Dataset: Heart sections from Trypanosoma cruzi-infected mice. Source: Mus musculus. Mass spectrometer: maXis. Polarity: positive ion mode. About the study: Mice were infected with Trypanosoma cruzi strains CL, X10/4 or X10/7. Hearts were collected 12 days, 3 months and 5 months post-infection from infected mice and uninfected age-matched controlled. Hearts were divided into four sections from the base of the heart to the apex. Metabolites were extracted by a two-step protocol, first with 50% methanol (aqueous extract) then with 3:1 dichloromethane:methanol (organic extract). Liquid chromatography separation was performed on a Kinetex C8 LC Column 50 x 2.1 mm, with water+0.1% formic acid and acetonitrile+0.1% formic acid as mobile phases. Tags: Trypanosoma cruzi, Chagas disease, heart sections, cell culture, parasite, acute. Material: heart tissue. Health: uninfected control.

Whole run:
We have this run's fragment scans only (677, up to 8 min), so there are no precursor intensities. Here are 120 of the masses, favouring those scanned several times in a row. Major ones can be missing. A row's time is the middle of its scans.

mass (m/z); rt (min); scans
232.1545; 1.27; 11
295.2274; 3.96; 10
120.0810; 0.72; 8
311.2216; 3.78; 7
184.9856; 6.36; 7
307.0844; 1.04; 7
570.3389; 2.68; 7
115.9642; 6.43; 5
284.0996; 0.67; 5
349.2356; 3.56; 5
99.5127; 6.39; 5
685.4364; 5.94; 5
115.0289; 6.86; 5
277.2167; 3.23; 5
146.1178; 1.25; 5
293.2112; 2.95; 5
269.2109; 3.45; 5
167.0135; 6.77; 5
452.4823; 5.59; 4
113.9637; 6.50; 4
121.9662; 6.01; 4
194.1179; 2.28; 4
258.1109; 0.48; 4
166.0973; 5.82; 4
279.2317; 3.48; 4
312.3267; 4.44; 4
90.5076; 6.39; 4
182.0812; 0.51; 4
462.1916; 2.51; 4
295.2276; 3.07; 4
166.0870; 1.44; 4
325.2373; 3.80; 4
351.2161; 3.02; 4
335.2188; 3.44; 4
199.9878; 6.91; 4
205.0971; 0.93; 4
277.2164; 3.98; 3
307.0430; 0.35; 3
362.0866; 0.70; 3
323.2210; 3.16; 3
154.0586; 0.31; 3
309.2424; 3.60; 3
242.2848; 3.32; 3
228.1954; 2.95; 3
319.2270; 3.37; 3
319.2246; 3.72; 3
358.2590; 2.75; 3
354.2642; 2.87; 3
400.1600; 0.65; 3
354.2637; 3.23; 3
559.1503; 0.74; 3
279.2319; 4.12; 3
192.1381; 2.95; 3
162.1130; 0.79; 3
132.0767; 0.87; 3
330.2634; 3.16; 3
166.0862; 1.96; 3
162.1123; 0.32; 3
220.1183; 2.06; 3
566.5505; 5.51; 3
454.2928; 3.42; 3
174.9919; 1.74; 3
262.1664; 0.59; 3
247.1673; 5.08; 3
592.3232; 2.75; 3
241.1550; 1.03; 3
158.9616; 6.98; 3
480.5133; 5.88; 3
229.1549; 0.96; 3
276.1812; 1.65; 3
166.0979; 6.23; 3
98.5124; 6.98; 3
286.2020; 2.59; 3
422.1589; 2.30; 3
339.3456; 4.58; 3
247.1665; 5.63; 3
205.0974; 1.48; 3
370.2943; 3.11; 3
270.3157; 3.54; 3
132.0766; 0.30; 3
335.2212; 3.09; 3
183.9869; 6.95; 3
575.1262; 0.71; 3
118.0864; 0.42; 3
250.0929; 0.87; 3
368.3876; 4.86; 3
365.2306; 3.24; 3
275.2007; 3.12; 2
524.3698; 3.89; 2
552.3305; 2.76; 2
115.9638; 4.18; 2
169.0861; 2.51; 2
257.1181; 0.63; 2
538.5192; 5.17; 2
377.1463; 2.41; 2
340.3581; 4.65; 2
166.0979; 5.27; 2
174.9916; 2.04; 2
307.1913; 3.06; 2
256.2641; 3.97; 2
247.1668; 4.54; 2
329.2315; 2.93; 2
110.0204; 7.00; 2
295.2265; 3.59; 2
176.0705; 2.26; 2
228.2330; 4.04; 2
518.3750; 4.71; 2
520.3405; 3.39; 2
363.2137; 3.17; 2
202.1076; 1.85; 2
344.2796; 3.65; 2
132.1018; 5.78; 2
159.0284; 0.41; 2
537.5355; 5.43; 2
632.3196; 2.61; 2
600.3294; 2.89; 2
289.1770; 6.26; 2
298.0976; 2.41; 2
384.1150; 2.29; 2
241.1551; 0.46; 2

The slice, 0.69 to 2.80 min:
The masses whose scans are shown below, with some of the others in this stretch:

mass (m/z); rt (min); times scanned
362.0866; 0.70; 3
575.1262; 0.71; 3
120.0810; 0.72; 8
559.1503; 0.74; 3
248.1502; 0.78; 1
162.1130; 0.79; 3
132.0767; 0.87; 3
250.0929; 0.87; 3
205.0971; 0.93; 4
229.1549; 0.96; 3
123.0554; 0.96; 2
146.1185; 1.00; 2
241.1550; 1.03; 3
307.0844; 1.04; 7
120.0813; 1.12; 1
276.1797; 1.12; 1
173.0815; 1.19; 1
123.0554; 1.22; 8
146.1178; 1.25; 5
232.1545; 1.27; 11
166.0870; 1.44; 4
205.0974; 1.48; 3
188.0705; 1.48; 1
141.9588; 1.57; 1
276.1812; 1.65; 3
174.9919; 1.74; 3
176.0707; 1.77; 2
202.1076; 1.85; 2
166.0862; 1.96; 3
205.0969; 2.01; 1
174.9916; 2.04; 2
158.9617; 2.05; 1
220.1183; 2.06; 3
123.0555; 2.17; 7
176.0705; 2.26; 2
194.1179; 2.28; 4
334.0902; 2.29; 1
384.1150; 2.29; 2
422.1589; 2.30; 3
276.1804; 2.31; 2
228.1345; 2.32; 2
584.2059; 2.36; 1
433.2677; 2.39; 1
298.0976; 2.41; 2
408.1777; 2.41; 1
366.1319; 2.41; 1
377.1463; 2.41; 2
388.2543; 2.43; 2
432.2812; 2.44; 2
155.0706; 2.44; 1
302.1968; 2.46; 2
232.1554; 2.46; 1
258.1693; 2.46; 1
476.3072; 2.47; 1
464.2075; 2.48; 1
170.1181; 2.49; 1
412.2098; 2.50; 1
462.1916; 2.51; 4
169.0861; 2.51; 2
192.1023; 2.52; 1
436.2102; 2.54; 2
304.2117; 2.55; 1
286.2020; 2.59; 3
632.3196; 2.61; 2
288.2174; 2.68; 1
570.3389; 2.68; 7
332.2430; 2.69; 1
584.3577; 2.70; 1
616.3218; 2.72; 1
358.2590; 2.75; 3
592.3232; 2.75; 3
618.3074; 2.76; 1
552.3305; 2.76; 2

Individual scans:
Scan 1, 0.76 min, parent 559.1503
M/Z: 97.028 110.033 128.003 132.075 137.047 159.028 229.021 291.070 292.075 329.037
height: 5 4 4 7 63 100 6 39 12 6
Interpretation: Ion formula C20H24N8NaO10+; adduct and structure open.
Peak assignments: 97.028: C5H5O2+; 137.047: C5H5N4O+

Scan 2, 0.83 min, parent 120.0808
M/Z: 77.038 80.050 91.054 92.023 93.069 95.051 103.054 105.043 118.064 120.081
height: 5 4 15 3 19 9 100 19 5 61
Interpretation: Ion formula C8H10N+; adduct and structure open.
Peak assignments: 77.038: C6H5+ (loss of C2H5N); 80.050: C5H6N+ (loss of C3H4); 91.054: C7H7+ (loss of CH3N); 93.069: C7H9+ (loss of HCN); 103.054: C8H7+ (loss of NH3); 120.081: C8H10N+ precursor

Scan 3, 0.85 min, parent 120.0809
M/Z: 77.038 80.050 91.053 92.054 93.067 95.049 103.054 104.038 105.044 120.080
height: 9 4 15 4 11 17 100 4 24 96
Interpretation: Ion formula C8H10N+; adduct and structure open.
Peak assignments: 77.038: C6H5+ (loss of C2H5N); 80.050: C5H6N+ (loss of C3H4); 91.053: C7H7+ (loss of CH3N); 103.054: C8H7+ (loss of NH3); 120.080: C8H10N+ precursor

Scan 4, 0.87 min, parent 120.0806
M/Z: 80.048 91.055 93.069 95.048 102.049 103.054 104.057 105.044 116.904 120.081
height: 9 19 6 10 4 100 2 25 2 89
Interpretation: Ion formula C8H10N+; adduct and structure open.
Peak assignments: 80.048: C5H6N+ (loss of C3H4); 91.055: C7H7+ (loss of CH3N); 93.069: C7H9+ (loss of HCN); 103.054: C8H7+ (loss of NH3); 120.081: C8H10N+ precursor

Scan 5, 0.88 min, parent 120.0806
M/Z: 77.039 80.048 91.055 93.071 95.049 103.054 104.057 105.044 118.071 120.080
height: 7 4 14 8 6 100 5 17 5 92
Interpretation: Ion formula C8H10N+; adduct and structure open.
Peak assignments: 77.039: C6H5+ (loss of C2H5N); 91.055: C7H7+ (loss of CH3N); 93.071: C7H9+ (loss of HCN); 103.054: C8H7+ (loss of NH3); 120.080: C8H10N+ precursor

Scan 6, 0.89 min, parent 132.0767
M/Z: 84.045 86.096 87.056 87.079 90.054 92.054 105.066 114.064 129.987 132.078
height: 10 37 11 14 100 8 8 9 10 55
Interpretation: Likely formula C4H9N3O2 ([M+H]+, ion C4H10N3O2+). Class: Carboxylic acids and derivatives.
Chance of each structure for C4H9N3O2 [M+H]+: Creatine, CN(CC(=O)O)C(=N)N: 0.37; 2-[[(E)-aminomethylideneamino]-methylamino]acetic acid, CN(CC(=O)O)N=CN: 0.04; 2-carbamimidamidopropanoic acid, CC(NC(=N)N)C(=O)O: 0.03; not listed: 0.56
Peak assignments: 87.056: C3H7N2O+ (loss of CH3NO); 90.054: C3H8NO2+ (loss of CH2N2); 105.066: C3H9N2O2+ (loss of HCN); 132.078: C4H10N3O2+ precursor

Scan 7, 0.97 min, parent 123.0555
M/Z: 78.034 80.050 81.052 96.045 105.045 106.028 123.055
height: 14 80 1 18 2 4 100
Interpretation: Ion formula C6H7N2O+; adduct and structure open. Class: Pyridines and derivatives.
Peak assignments: 78.034: C5H4N+ (loss of CH3NO); 80.050: C5H6N+ (loss of HNCO); 96.045: C5H6NO+ (loss of HCN); 106.028: C6H4NO+ (loss of NH3); 123.055: C6H7N2O+ precursor

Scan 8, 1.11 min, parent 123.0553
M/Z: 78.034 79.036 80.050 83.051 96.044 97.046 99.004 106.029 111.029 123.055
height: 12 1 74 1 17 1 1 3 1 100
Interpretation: Ion formula C6H7N2O+; adduct and structure open. Class: Pyridines and derivatives.
Peak assignments: 78.034: C5H4N+ (loss of CH3NO); 80.050: C5H6N+ (loss of HNCO); 96.044: C5H6NO+ (loss of HCN); 123.055: C6H7N2O+ precursor

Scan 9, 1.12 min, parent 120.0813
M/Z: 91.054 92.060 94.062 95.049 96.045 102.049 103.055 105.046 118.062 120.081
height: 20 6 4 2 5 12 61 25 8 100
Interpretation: Ion formula C8H10N+; adduct and structure open.
Peak assignments: 91.054: C7H7+ (loss of CH3N); 103.055: C8H7+ (loss of NH3); 120.081: C8H10N+ precursor

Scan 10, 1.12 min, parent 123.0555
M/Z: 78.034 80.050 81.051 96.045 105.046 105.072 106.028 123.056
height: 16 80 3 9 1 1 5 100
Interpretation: C6H6N2O, seen as [M+H]+; assigned to Nicotinamide, NC(=O)c1cccnc1. Class: Pyridines and derivatives.
Chance of each structure for C6H6N2O [M+H]+: Nicotinamide, NC(=O)c1cccnc1: 0.91; not listed: 0.09
Peak assignments: 78.034: C5H4N+ (loss of CH3NO); 80.050: C5H6N+ (loss of HNCO); 96.045: C5H6NO+ (loss of HCN); 106.028: C6H4NO+ (loss of NH3); 123.056: C6H7N2O+ precursor

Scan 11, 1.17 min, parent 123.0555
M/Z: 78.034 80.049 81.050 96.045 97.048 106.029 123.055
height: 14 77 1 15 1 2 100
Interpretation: C6H6N2O, seen as [M+H]+; assigned to Nicotinamide, NC(=O)c1cccnc1. Class: Pyridines and derivatives.
Chance of each structure for C6H6N2O [M+H]+: Nicotinamide, NC(=O)c1cccnc1: 0.91; not listed: 0.09
Peak assignments: 78.034: C5H4N+ (loss of CH3NO); 80.049: C5H6N+ (loss of HNCO); 96.045: C5H6NO+ (loss of HCN); 123.055: C6H7N2O+ precursor

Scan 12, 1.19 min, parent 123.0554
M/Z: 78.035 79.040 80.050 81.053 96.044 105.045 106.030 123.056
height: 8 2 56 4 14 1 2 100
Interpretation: C6H6N2O, seen as [M+H]+; assigned to Nicotinamide, NC(=O)c1cccnc1.
Chance of each structure for C6H6N2O [M+H]+: Nicotinamide, NC(=O)c1cccnc1: 0.91; not listed: 0.09
Peak assignments: 78.035: C5H4N+ (loss of CH3NO); 80.050: C5H6N+ (loss of HNCO); 96.044: C5H6NO+ (loss of HCN); 123.056: C6H7N2O+ precursor

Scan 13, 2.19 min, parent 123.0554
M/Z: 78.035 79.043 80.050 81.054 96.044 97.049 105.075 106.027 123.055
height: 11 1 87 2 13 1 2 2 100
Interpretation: C6H6N2O, seen as [M+H]+; assigned to Nicotinamide, NC(=O)c1cccnc1. Class: Pyridines and derivatives.
Chance of each structure for C6H6N2O [M+H]+: Nicotinamide, NC(=O)c1cccnc1: 0.91; not listed: 0.09
Peak assignments: 78.035: C5H4N+ (loss of CH3NO); 80.050: C5H6N+ (loss of HNCO); 96.044: C5H6NO+ (loss of HCN); 123.055: C6H7N2O+ precursor

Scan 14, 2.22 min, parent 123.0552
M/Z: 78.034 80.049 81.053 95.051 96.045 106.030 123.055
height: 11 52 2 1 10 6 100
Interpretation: C6H6N2O, seen as [M+H]+; assigned to Nicotinamide, NC(=O)c1cccnc1. Class: Pyridines and derivatives.
Chance of each structure for C6H6N2O [M+H]+: Nicotinamide, NC(=O)c1cccnc1: 0.90; not listed: 0.10
Peak assignments: 78.034: C5H4N+ (loss of CH3NO); 80.049: C5H6N+ (loss of HNCO); 96.045: C5H6NO+ (loss of HCN); 106.030: C6H4NO+ (loss of NH3); 123.055: C6H7N2O+ precursor

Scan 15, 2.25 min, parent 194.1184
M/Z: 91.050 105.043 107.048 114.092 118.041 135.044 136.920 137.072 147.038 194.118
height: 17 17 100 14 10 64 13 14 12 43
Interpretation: Likely formula C11H15NO2 ([M+H]+, ion C11H16NO2+).
Chance of each structure for C11H15NO2 [M+H]+: pentyl pyridine-4-carboxylate, CCCCCOC(=O)c1ccncc1: 0.13; not listed: 0.87
Peak assignments: 107.048: C7H7O+ (loss of C4H9NO); 114.092: C6H12NO+ (loss of C5H4O); 135.044: C8H7O2+ (loss of C3H9N); 194.118: C11H16NO2+ precursor

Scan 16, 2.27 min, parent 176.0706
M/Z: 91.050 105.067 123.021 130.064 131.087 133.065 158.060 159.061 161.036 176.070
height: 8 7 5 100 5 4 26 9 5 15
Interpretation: Likely formula C10H9NO2 ([M+H]+, ion C10H10NO2+).
Chance of each structure for C10H9NO2 [M+H]+: Indole-3-acetic acid, O=C(O)Cc1c[nH]c2ccccc12: 0.08; 2-Methylquinoline-3,4-diol, Cc1nc2ccccc2c(O)c1O: 0.04; not listed: 0.88
Peak assignments: 130.064: C9H8N+ (loss of CH2O2); 133.065: C9H9O+ (loss of HNCO); 158.060: C10H8NO+ (loss of H2O); 176.070: C10H10NO2+ precursor

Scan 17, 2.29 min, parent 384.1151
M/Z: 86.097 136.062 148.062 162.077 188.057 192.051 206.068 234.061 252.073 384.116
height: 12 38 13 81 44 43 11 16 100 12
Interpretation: C14H17N5O8, [M+H]+: S-N6-succinyladenosine or an isomer (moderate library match). O=C(O)CC(Nc1ncnc2c1ncn2C1OC(CO)C(O)C1O)C(=O)O. Class: Purine nucleosides.
Peak assignments: 252.073: C9H10N5O4+; 384.116: C14H18N5O8+ precursor

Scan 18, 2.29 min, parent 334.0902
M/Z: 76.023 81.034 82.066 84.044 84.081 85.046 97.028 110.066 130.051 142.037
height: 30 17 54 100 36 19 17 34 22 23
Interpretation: Small ions: 84.081 C5H10N+, 82.066 C5H8N+. Often a marker: 84.081 (lysine or pipecolate immonium); isomers are possible.

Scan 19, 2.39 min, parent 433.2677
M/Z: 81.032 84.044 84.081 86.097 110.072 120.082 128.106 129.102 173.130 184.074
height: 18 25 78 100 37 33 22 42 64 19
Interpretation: Small ions: 120.082 C8H10N+, 86.097 C5H12N+, 84.081 C5H10N+. Often a marker: 120.082 (phenylalanine immonium), 84.081 (lysine or pipecolate immonium); isomers are possible. Tentative formulas, best first: C24H37N2O5+, score 0.09.

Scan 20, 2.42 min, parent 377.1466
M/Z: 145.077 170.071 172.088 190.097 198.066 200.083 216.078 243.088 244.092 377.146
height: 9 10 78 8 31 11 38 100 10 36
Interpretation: Level 3: C17H20N4O6 | [M+H]+ | Riboflavin or isomer | Cc1cc2nc3c(=O)[nH]c(=O)nc-3n(CC(O)C(O)C(O)CO)c2cc1C.
Peak assignments: 145.077: C9H9N2+; 170.071: C10H8N3+; 190.097: C10H12N3O+; 198.066: C11H8N3O+; 200.083: C11H10N3O+; 216.078: C11H10N3O2+; 377.146: C17H21N4O6+ precursor

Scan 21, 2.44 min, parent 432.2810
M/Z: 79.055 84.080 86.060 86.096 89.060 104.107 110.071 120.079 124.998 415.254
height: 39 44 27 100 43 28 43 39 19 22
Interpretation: Precursor loses NH3 to 415.254. Small ions: 104.107 C5H14NO+, 89.060 C4H9O2+, 86.096 C5H12N+, 86.060 C4H8NO+, 84.080 C5H10N+, 79.055 C6H7+. Often a marker: 104.107 (choline), 89.060 (polyethylene glycol unit), 84.080 (lysine or pipecolate immonium); isomers are possible.

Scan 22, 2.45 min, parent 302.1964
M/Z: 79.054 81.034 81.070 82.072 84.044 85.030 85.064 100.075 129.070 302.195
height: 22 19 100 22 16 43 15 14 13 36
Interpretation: Likely formula C15H27NO5 ([M+H]+, ion C15H28NO5+). A better scan would help confirm this.
Peak assignments: 79.054: C6H7+; 81.034: C5H5O+; 81.070: C6H9+; 84.044: C4H6NO+; 85.030: C4H5O2+; 85.064: C5H9O+; 100.075: C5H10NO+; 129.070: C10H9+; 302.195: C15H28NO5+ precursor

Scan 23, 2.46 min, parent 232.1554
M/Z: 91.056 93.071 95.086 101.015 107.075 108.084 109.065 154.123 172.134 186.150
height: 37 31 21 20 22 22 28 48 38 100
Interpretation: Best ion formula, uncertain: C11H22NO4+.
Peak assignments: 91.056: C7H7+; 93.071: C7H9+; 95.086: C7H11+; 109.065: C7H9O+; 154.123: C9H16NO+ (loss of C2H6O3); 172.134: C9H18NO2+ (loss of C2H4O2); 186.150: C10H20NO2+ (loss of CH2O2)

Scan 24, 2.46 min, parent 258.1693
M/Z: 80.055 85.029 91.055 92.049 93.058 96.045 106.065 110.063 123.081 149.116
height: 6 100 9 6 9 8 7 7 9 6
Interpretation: Best ion formula, uncertain: C13H24NO4+. A better scan would help confirm this.
Peak assignments: 85.029: C4H5O2+; 91.055: C7H7+; 92.049: C6H6N+; 96.045: C5H6NO+; 106.065: C7H8N+; 123.081: C8H11O+; 149.116: C7H17O3+

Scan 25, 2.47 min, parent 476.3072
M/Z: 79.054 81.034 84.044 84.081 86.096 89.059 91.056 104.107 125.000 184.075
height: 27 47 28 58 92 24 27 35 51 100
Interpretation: Small ions: 104.107 C5H14NO+, 89.059 C4H9O2+, 86.096 C5H12N+, 84.081 C5H10N+. Often a marker: 104.107 (choline), 89.059 (polyethylene glycol unit), 84.081 (lysine or pipecolate immonium); isomers are possible.

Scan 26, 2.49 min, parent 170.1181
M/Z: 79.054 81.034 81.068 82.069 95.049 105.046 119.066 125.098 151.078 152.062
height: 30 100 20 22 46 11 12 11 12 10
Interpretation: Ion formula C9H16NO2+; adduct and structure open.
Peak assignments: 79.054: C6H7+ (loss of C3H9NO2); 81.034: C5H5O+ (loss of C4H11NO); 95.049: C6H7O+ (loss of C3H9NO)

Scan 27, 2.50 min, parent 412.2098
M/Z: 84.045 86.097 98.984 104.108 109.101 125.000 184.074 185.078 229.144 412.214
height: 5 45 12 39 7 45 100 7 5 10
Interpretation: A weak lead: LPC 9:1;O, C17H34NO8P, [M+H]+.
Peak assignments: 84.045: C4H6NO+; 86.097: C5H12N+; 98.984: H4O4P+; 104.108: C5H14NO+; 109.101: C8H13+; 125.000: C2H6O4P+; 184.074: C5H15NO4P+; 229.144: C12H21O4+; 412.214: C17H35NO8P+ precursor

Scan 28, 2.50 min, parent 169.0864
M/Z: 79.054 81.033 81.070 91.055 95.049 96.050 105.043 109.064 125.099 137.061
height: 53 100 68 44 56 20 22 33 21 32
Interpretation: Likely formula C9H12O3 ([M+H]+, ion C9H13O3+).
Peak assignments: 79.054: C6H7+ (loss of C3H6O3); 81.033: C5H5O+ (loss of C4H8O2); 81.070: C6H9+ (loss of C3H4O3); 91.055: C7H7+ (loss of C2H6O3); 95.049: C6H7O+ (loss of C3H6O2); 109.064: C7H9O+ (loss of C2H4O2); 137.061: C8H9O2+ (loss of CH4O)

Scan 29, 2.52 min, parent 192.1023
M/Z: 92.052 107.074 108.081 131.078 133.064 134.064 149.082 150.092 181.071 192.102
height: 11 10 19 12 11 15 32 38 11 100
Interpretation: Ion formula C11H14NO2+; adduct and structure open.

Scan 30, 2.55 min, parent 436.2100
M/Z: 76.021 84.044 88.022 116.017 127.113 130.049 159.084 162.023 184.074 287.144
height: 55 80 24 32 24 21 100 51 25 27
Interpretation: Likely formula C18H33N3O7S ([M+H]+, ion C18H34N3O7S+).
Chance of each structure for C18H33N3O7S [M+H]+: NC(CCC(=O)NC(CSCCCCCCCCO)C(=O)NCC(=O)O)C(=O)O (in silico): 0.06; CCCCCC(CCO)SCC(NC(=O)CCC(N)C(=O)O)C(=O)NCC(=O)O (in silico): 0.05; Glutamyl-S-(C8H17O)-cysteinylglycine, CCCCCCCC(O)SCC(NC(=O)CCC(N)C(=O)O)C(=O)NCC(=O)O: 0.03; not listed: 0.86
Peak assignments: 76.021: C2H6NS+; 84.044: C4H6NO+; 88.022: C3H6NS+; 116.017: C4H6NOS+; 127.113: C8H15O+; 130.049: C5H8NO3+; 159.084: C8H15OS+; 162.023: C5H8NO3S+; 287.144: C13H23N2O3S+

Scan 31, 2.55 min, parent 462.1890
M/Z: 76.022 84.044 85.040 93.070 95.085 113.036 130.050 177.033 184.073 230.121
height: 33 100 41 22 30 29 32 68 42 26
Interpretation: Small ions: 93.070 C7H9+, 85.040 C3H5N2O+.

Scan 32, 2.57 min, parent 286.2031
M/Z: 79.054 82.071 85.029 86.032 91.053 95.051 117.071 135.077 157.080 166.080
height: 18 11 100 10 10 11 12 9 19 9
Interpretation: Ion formula C15H28NO4+; adduct and structure open. A better scan would help confirm this.
Peak assignments: 79.054: C6H7+; 85.029: C4H5O2+; 91.053: C7H7+; 95.051: C6H7O+; 117.071: C9H9+

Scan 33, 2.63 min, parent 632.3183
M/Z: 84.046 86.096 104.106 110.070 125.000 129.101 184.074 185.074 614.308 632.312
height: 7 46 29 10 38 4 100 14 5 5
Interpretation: Best ion formula, uncertain: C30H51NO11P+. This ion alone may not settle the call.
Peak assignments: 84.046: C4H6NO+; 86.096: C5H12N+; 104.106: C5H14NO+; 125.000: C2H6O4P+; 184.074: C5H15NO4P+; 614.308: C30H49NO10P+ (loss of H2O)

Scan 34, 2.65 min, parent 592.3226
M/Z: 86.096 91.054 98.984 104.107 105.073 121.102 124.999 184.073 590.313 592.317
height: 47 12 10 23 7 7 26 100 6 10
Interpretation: Tentatively 2-(prostaglandin H2)-glycero-3-phosphocholine, CCCCCC(O)C=CC1C2CC(OO2)C1CC=CCCCC(=O)OC(CO)COP(=O)([O-])OCC[N+](C)(C)C or a related isomer (C28H50NO10P, [M+H]+). Class: Fatty Acyls.
Chance of each structure for C28H50NO10P [M+H]+: 2-(prostaglandin H2)-glycero-3-phosphocholine, CCCCCC(O)C=CC1C2CC(OO2)C1CC=CCCCC(=O)OC(CO)COP(=O)([O-])OCC[N+](C)(C)C: 0.16; 2-(prostaglandin E2)-glycero-3-phosphocholine, CCCCCC(O)C=CC1C(O)CC(=O)C1CC=CCCCC(=O)OC(CO)COP(=O)([O-])OCC[N+](C)(C)C: 0.12; not listed: 0.72
Peak assignments: 86.096: C5H12N+; 91.054: C7H7+; 98.984: H4O4P+; 104.107: C5H14NO+; 121.102: C9H13+; 124.999: C2H6O4P+; 184.073: C5H15NO4P+

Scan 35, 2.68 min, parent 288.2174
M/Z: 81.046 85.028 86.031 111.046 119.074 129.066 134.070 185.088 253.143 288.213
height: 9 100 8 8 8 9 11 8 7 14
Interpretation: Ion formula C15H30NO4+; adduct and structure open. Class: Fatty Acyls.
Peak assignments: 85.028: C4H5O2+; 111.046: C6H7O2+

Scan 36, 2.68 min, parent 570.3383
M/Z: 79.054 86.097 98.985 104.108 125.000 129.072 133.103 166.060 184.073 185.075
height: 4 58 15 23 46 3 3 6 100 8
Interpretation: Small ions: 104.108 C5H14NO+, 86.097 C5H12N+. Often a marker: 104.108 (choline); isomers are possible.

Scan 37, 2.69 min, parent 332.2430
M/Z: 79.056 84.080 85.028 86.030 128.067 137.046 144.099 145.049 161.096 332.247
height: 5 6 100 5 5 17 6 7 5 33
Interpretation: Ion formula C17H34NO5+; adduct and structure open.
Peak assignments: 79.056: C6H7+; 84.080: C5H10N+; 85.028: C4H5O2+; 137.046: C4H9O5+; 145.049: C6H9O4+; 161.096: C11H13O+; 332.247: C17H34NO5+ precursor

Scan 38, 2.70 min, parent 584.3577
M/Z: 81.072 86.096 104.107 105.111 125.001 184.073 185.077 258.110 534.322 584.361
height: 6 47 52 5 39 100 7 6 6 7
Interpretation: Small ions: 104.107 C5H14NO+, 86.096 C5H12N+, 81.072 C6H9+. Often a marker: 104.107 (choline); isomers are possible. Tentative formulas, best first: C32H51NNaO7+, score 0.24.

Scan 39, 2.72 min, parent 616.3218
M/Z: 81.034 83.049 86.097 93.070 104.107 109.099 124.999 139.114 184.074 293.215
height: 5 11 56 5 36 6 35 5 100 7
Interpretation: A weak lead: LPC 22:6;O3, C30H50NO10P, [M+H]+.
Peak assignments: 81.034: C5H5O+; 83.049: C5H7O+; 86.097: C5H12N+; 93.070: C7H9+; 104.107: C5H14NO+; 124.999: C2H6O4P+; 184.074: C5H15NO4P+

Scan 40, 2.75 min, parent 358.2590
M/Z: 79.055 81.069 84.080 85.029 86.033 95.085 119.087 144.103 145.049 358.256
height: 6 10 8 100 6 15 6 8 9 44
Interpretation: acylcarnitine; CAR 12:1;O; C19H35NO5; [M+H]+.
Peak assignments: 79.055: C6H7+; 81.069: C6H9+; 84.080: C5H10N+; 85.029: C4H5O2+; 95.085: C7H11+; 119.087: C9H11+; 144.103: C7H14NO2+; 145.049: C6H9O4+; 358.256: C19H36NO5+ precursor

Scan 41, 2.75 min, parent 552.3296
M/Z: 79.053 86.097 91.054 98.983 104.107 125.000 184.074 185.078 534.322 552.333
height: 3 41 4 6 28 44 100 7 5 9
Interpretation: A weak lead: PC 18:1;O, C26H50NO9P, [M+H]+.
Peak assignments: 86.097: C5H12N+; 98.983: H4O4P+; 104.107: C5H14NO+; 125.000: C2H6O4P+; 184.074: C5H15NO4P+; 534.322: C26H49NO8P+ (loss of H2O); 552.333: C26H51NO9P+ precursor

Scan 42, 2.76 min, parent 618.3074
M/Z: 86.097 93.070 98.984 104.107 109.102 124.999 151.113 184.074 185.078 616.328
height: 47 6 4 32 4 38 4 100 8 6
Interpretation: Small ions: 104.107 C5H14NO+, 86.097 C5H12N+. Often a marker: 104.107 (choline); isomers are possible.

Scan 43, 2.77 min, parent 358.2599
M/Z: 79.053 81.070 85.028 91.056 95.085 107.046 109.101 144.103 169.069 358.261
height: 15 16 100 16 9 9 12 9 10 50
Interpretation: [M+H]+ of CAR 12:1;O, C19H35NO5 (rule-based lipid annotation).
Peak assignments: 79.053: C6H7+; 81.070: C6H9+; 85.028: C4H5O2+; 91.056: C7H7+; 95.085: C7H11+; 109.101: C8H13+; 144.103: C7H14NO2+; 358.261: C19H36NO5+ precursor

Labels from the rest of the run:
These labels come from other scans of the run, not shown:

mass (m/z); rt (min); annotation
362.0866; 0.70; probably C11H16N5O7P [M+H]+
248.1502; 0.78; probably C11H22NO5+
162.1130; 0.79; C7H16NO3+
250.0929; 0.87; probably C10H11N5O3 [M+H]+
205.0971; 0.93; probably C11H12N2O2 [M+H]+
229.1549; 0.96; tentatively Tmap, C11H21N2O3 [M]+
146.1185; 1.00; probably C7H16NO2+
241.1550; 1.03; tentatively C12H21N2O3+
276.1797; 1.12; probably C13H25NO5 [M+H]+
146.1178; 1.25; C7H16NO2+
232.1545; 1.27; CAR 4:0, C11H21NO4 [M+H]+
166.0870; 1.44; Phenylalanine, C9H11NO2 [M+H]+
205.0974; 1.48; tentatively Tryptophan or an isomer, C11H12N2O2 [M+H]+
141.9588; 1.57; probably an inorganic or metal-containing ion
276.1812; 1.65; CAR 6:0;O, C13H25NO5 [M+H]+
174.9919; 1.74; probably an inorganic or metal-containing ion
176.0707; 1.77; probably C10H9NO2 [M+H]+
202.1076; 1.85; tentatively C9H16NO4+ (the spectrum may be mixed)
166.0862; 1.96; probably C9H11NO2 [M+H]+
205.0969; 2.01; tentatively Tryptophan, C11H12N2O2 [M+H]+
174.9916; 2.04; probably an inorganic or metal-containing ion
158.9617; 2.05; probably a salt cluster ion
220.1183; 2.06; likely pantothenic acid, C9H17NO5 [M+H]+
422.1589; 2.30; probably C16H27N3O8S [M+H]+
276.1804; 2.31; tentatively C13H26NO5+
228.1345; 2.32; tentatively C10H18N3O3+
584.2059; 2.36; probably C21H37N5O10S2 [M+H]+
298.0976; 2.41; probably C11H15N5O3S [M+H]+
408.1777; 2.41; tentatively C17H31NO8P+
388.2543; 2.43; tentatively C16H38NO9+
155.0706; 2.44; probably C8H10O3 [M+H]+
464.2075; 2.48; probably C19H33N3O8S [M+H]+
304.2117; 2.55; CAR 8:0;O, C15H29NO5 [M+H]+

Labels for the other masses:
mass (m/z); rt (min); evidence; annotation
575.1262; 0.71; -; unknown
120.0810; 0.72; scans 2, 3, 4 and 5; C8H10N+
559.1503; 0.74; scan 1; C20H24N8NaO10+
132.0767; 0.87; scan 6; probably C4H9N3O2 [M+H]+
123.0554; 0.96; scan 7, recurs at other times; C6H7N2O+ (perhaps background, or a peak's tail)
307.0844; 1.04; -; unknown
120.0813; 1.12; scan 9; C8H10N+
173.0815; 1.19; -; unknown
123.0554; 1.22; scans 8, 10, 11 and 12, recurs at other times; Nicotinamide, C6H6N2O [M+H]+ (perhaps background, or a peak's tail)
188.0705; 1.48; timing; probably [M+H-NH3]+ of the molecule that gives 205.0974 (tentatively Tryptophan or an isomer)
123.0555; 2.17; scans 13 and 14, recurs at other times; Nicotinamide, C6H6N2O [M+H]+ (perhaps background, or a peak's tail)
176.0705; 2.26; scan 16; probably C10H9NO2 [M+H]+
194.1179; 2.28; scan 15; probably C11H15NO2 [M+H]+
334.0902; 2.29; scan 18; unknown
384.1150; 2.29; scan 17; tentatively S-N6-succinyladenosine or an isomer, C14H17N5O8 [M+H]+
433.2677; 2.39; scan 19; unknown
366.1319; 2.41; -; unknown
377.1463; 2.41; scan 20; tentatively Riboflavin or an isomer, C17H20N4O6 [M+H]+
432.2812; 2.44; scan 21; unknown
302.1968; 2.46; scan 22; probably C15H27NO5 [M+H]+
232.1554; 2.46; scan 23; tentatively C11H22NO4+
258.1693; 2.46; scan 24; tentatively C13H24NO4+
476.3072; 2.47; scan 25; unknown
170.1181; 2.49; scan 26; C9H16NO2+
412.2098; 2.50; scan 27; tentatively LPC 9:1;O, C17H34NO8P [M+H]+
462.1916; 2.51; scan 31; unknown
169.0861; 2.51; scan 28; probably C9H12O3 [M+H]+
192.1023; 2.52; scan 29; probably C11H14NO2+
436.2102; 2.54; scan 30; probably C18H33N3O7S [M+H]+
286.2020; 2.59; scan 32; probably C15H28NO4+
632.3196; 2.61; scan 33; tentatively C30H51NO11P+
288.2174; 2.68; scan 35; C15H30NO4+
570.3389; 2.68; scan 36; unknown
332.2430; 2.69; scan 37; C17H34NO5+
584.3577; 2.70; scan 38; unknown
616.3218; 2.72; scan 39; tentatively LPC 22:6;O3, C30H50NO10P [M+H]+
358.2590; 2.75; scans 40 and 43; CAR 12:1;O, C19H35NO5 [M+H]+
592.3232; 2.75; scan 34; tentatively 2-(prostaglandin H2)-glycero-3-phosphocholine or an isomer, C28H50NO10P [M+H]+
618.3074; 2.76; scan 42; unknown
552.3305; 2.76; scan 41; tentatively PC 18:1;O, C26H50NO9P [M+H]+

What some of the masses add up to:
- At 1.48 min, 2 masses probably come from one molecule, tentatively Tryptophan or an isomer (C11H12N2O2): 205.0974 [M+H]+ and 188.0705 [M+H-NH3]+.